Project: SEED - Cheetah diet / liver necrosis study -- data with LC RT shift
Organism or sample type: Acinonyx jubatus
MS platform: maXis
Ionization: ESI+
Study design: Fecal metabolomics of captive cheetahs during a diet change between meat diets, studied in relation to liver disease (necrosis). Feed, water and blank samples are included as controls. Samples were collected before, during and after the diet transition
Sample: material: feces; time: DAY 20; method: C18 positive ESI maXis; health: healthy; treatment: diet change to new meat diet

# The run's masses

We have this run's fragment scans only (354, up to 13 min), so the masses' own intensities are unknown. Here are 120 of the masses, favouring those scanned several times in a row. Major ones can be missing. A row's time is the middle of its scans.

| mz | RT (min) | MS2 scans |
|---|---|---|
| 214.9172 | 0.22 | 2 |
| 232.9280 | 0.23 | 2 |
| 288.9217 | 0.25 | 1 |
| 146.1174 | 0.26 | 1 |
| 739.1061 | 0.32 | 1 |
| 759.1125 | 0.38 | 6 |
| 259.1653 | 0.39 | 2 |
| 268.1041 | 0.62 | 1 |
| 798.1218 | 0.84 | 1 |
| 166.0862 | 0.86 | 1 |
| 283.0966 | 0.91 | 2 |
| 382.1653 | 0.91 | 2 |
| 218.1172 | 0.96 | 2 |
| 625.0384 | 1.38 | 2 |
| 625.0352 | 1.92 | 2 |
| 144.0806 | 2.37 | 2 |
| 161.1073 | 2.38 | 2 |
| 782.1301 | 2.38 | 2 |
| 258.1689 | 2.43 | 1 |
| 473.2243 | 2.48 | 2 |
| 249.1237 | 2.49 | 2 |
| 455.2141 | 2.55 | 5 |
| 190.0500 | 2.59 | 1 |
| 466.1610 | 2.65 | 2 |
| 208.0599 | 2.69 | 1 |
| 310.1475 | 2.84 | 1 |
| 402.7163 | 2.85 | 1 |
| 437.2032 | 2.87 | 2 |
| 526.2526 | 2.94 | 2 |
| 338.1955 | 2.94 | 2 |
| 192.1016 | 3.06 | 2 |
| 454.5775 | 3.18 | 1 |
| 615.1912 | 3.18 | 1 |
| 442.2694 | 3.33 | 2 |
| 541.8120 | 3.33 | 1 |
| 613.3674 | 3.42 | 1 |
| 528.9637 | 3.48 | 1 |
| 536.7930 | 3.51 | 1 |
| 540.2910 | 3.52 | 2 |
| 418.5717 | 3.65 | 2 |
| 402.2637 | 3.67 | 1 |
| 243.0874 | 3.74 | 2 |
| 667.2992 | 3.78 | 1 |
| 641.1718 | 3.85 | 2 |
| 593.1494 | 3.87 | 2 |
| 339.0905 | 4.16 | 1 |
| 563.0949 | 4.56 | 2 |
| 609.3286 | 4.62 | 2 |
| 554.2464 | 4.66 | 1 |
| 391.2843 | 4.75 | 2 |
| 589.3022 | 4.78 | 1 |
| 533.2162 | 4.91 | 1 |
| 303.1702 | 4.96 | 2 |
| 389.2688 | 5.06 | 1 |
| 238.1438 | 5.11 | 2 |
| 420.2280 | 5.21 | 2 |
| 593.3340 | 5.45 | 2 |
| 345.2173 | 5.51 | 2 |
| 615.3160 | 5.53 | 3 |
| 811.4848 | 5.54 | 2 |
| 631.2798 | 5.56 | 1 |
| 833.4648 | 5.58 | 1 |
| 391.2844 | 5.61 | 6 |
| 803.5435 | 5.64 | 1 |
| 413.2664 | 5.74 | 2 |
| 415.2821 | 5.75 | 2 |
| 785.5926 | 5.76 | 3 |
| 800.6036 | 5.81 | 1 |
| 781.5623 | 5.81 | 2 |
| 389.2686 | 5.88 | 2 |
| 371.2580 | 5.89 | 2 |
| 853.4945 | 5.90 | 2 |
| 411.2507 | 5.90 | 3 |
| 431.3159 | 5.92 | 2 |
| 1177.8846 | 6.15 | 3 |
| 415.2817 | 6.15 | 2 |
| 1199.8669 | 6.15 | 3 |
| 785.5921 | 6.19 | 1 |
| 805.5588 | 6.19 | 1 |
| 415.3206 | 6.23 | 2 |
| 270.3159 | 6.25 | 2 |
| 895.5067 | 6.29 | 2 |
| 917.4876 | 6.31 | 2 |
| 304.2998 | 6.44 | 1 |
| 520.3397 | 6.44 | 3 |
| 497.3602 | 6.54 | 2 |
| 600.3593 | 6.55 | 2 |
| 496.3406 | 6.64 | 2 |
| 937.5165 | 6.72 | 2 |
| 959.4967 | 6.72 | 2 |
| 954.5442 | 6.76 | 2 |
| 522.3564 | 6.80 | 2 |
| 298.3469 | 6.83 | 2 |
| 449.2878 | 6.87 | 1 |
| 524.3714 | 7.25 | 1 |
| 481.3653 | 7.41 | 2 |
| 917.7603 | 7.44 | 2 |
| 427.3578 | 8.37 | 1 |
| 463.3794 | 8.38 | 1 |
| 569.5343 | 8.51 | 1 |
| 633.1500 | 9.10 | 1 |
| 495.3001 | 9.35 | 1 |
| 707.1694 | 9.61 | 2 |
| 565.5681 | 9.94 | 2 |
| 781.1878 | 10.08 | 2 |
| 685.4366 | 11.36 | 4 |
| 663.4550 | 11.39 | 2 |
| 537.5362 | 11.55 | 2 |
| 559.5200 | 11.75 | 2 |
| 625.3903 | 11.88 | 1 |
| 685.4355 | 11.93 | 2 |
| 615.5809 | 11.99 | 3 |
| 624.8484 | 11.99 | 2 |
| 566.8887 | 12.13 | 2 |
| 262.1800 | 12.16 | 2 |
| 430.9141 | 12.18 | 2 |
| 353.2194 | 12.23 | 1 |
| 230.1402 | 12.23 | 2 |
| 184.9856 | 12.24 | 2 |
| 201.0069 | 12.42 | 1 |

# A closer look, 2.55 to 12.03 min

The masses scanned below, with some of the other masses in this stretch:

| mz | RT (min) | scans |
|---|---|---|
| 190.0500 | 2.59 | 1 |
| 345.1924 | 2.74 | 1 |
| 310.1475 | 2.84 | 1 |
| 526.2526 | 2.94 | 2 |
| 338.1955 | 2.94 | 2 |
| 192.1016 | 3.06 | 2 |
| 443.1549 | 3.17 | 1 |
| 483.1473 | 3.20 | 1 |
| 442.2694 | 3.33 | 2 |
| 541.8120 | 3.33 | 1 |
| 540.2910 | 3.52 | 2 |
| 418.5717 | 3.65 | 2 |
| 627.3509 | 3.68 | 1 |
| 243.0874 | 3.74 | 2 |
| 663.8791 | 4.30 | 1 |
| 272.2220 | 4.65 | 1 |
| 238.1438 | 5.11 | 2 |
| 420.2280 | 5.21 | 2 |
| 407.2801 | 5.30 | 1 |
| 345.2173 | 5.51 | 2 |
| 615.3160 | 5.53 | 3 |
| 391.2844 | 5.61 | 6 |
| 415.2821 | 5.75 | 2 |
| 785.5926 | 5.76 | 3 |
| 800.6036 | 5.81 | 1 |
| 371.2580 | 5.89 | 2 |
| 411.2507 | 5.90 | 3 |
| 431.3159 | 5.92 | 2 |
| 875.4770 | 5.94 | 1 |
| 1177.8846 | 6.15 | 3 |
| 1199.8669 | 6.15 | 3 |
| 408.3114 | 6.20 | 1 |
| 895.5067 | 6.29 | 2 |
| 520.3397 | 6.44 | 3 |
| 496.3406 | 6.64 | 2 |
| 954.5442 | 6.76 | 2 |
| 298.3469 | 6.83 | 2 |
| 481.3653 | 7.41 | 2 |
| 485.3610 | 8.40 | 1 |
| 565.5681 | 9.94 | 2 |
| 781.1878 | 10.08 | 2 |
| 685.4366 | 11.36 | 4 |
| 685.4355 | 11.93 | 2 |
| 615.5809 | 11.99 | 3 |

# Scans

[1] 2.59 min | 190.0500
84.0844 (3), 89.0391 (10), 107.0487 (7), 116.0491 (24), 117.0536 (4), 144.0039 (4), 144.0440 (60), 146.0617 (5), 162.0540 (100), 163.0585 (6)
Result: Likely Kynurenic acid, O=C(O)c1cc(=O)c2ccccc2[nH]1 (C10H7NO3, [M+H]+).
Structure candidates for C10H7NO3 [M+H]+, most likely first: Kynurenic acid, O=C(O)c1cc(=O)c2ccccc2[nH]1 78% | 8-hydroxy-2-quinolinecarboxylic acid, O=C(O)c1ccc2cccc(O)c2n1 5% | something else 17%
Fragment ions: 89.0391 = C7H5+ | 107.0487 = C7H7O+ (C3HNO2 lost) | 116.0491 = C8H6N+ (C2H2O3 lost) | 144.0440 = C9H6NO+ (CH2O2 lost) | 162.0540 = C9H8NO2+ (CO lost)

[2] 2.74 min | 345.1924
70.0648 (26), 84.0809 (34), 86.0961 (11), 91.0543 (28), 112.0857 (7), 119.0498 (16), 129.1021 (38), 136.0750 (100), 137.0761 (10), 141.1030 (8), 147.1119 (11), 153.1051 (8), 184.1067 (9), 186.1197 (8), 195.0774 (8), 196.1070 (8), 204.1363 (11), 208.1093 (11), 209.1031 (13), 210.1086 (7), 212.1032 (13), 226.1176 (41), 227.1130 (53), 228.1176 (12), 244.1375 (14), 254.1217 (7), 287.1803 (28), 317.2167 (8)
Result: Formula candidates: C18H25N4O3+, score 0.42. Low-mass fragments fit 129.1021 C6H13N2O+, 91.0543 C7H7+, 86.0961 C5H12N+, 84.0809 C5H10N+, 70.0648 C4H8N+. Commonly read as 91.0543 (benzyl or tropylium), 84.0809 (lysine or pipecolate immonium), 70.0648 (proline immonium), though other structures fit.

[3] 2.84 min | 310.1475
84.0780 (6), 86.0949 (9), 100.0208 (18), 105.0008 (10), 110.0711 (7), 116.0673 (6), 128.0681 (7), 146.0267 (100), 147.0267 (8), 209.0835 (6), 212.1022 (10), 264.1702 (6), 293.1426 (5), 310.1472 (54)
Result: Formula candidates: C16H24NO3S+, score 0.50. Top candidate: [M+H]+ of C16H23NO3S. Assuming C16H24NO3S+: fragments: 147.0267 C9H7S+, 146.0267 C5H8NO2S+, 105.0008 C3H5O2S+, 100.0208 C4H6NS+.

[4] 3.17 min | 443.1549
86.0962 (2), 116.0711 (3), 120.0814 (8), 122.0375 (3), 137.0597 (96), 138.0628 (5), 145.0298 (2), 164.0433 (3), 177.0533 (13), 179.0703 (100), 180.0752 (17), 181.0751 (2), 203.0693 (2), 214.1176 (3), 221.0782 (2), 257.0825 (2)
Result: Ion formula probably C20H27O11+.
Fragment ions: 137.0597 = C8H9O2+ | 179.0703 = C10H11O3+

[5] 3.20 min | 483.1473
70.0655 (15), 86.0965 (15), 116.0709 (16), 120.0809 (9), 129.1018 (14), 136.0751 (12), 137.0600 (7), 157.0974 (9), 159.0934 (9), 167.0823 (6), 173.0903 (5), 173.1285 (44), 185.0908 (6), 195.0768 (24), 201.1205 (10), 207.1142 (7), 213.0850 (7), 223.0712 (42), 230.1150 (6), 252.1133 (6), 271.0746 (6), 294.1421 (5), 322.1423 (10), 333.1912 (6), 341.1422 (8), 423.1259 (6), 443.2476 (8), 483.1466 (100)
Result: Neutral losses: C2H4O2 to 423.1259. Low-mass fragments fit 173.1285 C8H17N2O2+, 157.0974 C7H13N2O2+, 137.0600 C8H9O2+, 129.1018 C6H13N2O+, 120.0809 C8H10N+, 116.0709 C5H10NO2+, 86.0965 C5H12N+, 70.0655 C4H8N+. Commonly read as 120.0809 (phenylalanine immonium), 86.0965 (leucine or isoleucine immonium), 70.0655 (proline immonium), though other structures fit.

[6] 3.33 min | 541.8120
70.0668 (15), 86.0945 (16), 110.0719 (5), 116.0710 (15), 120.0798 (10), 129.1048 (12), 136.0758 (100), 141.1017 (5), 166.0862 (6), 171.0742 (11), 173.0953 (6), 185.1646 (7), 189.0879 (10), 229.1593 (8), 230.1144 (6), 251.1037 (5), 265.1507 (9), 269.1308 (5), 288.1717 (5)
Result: Low-mass fragments fit 166.0862 C9H12NO2+, 141.1017 C7H13N2O+, 136.0758 C8H10NO+, 116.0710 C5H10NO2+. Commonly read as 136.0758 (tyrosine immonium), though other structures fit.

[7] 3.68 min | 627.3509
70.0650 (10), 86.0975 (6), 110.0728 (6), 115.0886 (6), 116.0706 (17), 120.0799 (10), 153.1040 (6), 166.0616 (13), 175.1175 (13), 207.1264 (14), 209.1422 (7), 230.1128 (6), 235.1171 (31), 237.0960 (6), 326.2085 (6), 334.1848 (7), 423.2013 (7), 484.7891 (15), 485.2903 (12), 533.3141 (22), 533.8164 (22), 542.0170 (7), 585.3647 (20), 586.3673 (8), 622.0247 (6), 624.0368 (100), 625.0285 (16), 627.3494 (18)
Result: Low-mass fragments fit 116.0706 C5H10NO2+, 70.0650 C4H8N+.

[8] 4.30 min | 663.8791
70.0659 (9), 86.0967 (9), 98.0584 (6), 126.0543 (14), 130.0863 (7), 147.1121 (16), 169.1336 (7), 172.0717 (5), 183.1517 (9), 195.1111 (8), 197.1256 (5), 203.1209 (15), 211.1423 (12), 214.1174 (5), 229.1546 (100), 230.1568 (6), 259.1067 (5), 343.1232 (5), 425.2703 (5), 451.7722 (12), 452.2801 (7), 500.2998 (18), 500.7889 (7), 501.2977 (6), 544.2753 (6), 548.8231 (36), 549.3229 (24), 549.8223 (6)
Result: Low-mass fragments fit 169.1336 C9H17N2O+, 147.1121 C6H15N2O2+, 130.0863 C6H12NO2+, 86.0967 C5H12N+.

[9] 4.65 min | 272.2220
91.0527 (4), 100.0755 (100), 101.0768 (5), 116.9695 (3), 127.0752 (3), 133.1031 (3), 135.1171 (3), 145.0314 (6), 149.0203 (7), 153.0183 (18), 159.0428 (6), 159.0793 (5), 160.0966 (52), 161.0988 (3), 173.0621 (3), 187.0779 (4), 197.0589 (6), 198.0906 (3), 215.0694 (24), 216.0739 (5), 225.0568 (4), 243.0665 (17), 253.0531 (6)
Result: Formula candidates: C15H30NO3+, score 0.12. Low-mass fragments fit 160.0966 C7H14NO3+, 100.0755 C5H10NO+.

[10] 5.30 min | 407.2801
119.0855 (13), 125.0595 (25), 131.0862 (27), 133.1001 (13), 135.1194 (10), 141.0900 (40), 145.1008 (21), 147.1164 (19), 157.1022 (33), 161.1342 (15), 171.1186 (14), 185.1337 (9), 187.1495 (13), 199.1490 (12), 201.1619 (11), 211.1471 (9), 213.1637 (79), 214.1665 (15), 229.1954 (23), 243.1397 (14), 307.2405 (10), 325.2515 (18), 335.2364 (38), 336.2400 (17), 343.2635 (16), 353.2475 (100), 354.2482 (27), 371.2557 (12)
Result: C24H39O5+; most likely C24H38O5 as [M+H]+. No structure assigned.
Structure candidates for C24H38O5 [M+H]+, most likely first: CC(CCC(=O)O)C1CCC2C3C(=CC(O)C12C)C1(C)CCC(O)CC1CC3O 10% | 3alpha,12beta-Dihydroxy-11-oxo-5beta-cholan-24-oic Acid, CC(CCC(=O)O)C1CCC2C3CCC4CC(O)CCC4(C)C3C(=O)C(O)C12C 6% | CC(CCC(=O)O)C1CCC2C3C(O)CC4CC(O)CCC4(C)C3C(=O)CC12C 3% | something else 81%
Fragment ions: 119.0855 = C9H11+ | 125.0595 = C7H9O2+ | 131.0862 = C10H11+ | 133.1001 = C10H13+ | 141.0900 = C8H13O2+ | 145.1008 = C11H13+ | 147.1164 = C11H15+ | 211.1471 = C16H19+ | 213.1637 = C16H21+ | 229.1954 = C17H25+ | 307.2405 = C23H31+ | 325.2515 = C23H33O+ | 335.2364 = C24H31O+ | 343.2635 = C23H35O2+ (CH2O2 + H2O lost) | 353.2475 = C24H33O2+ (3 H2O lost)

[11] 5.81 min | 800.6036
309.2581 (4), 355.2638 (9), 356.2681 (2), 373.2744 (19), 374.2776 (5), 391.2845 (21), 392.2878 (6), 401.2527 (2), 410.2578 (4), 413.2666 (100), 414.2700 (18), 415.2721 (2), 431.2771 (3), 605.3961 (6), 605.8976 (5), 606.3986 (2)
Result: Ion formula probably C48H82NO8+. This ion alone may not settle the call.
Fragment ions: 309.2581 = C23H33+ | 355.2638 = C24H35O2+ | 373.2744 = C24H37O3+ | 391.2845 = C24H39O4+ | 413.2666 = C26H37O4+

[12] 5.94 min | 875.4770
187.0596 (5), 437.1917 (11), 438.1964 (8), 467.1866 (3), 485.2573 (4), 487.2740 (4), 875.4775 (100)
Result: Ion formula probably C45H72NaO15+.
Fragment ions: 187.0596 = C8H11O5+ | 437.1917 = C24H30NaO6+ | 467.1866 = C21H32NaO10+ | 485.2573 = C21H41O12+ | 487.2740 = C21H43O12+ | 875.4775 = precursor

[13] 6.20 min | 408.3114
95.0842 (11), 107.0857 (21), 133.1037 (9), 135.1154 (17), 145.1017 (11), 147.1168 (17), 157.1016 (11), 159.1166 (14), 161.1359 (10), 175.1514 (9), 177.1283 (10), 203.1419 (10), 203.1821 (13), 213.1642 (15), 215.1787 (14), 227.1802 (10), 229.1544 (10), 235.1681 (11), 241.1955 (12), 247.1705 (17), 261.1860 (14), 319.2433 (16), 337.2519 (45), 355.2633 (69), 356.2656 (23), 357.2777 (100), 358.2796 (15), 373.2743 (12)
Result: Ion formula C24H42NO4+; adduct and structure open.

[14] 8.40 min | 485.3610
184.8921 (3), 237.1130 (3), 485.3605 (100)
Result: Ion formula C29H50NaO4+; adduct and structure open. This ion alone may not settle the call.

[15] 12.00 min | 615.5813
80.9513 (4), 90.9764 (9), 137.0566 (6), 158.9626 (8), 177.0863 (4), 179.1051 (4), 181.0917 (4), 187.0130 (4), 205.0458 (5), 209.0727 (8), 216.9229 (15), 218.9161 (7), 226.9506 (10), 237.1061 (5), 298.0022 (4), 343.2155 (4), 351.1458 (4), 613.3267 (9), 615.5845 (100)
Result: Likely inorganic or metal-containing ion. A better scan would help confirm this.

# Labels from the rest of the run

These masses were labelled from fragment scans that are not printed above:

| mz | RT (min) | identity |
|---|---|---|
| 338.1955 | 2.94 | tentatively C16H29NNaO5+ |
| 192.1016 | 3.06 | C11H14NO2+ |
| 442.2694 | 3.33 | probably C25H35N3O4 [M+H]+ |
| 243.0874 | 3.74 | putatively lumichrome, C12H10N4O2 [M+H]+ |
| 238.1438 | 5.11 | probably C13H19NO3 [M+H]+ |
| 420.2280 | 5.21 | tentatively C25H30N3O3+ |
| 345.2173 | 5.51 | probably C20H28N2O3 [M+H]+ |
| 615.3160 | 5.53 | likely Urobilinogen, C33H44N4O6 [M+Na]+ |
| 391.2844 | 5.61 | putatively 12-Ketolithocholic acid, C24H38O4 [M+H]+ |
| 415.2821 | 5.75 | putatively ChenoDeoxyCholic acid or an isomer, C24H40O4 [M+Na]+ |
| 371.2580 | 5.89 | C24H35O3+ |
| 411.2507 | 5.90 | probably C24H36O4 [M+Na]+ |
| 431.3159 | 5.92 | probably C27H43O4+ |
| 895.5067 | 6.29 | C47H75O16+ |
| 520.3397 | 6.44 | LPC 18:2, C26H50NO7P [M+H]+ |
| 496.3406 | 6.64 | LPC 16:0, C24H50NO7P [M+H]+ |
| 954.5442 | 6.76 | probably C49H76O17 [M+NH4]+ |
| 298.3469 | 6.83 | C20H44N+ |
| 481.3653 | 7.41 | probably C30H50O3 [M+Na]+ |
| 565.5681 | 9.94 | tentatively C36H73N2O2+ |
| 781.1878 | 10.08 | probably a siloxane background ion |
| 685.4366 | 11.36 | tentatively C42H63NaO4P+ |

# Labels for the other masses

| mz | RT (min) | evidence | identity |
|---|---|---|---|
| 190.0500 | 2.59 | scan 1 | likely Kynurenic acid, C10H7NO3 [M+H]+ |
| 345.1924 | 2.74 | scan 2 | unknown |
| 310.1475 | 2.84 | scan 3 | unknown |
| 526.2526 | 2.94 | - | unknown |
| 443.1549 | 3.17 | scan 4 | tentatively C20H27O11+ |
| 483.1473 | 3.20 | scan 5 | unknown |
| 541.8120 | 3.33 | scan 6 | unknown |
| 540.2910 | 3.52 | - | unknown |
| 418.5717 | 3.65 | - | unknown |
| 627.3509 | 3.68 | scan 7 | unknown |
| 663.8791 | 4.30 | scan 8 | unknown |
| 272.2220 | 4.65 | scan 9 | unknown |
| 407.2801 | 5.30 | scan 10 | probably C24H38O5 [M+H]+ |
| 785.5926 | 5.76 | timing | probably [2M+H]+ of the molecule that gives 415.2821 (putatively ChenoDeoxyCholic acid or an isomer) |
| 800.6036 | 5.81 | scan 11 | tentatively C48H82NO8+ |
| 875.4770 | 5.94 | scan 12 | tentatively C45H72NaO15+ |
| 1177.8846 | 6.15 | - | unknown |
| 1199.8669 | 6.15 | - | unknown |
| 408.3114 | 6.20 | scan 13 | probably C24H42NO4+ |
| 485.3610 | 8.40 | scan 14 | probably C29H50NaO4+ |
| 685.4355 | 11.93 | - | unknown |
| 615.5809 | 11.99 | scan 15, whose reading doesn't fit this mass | unknown |

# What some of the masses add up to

- At 5.75 min, 2 masses probably come from one molecule, putatively ChenoDeoxyCholic acid or an isomer (C24H40O4): 415.2821 [M+Na]+ and 785.5926 [2M+H]+.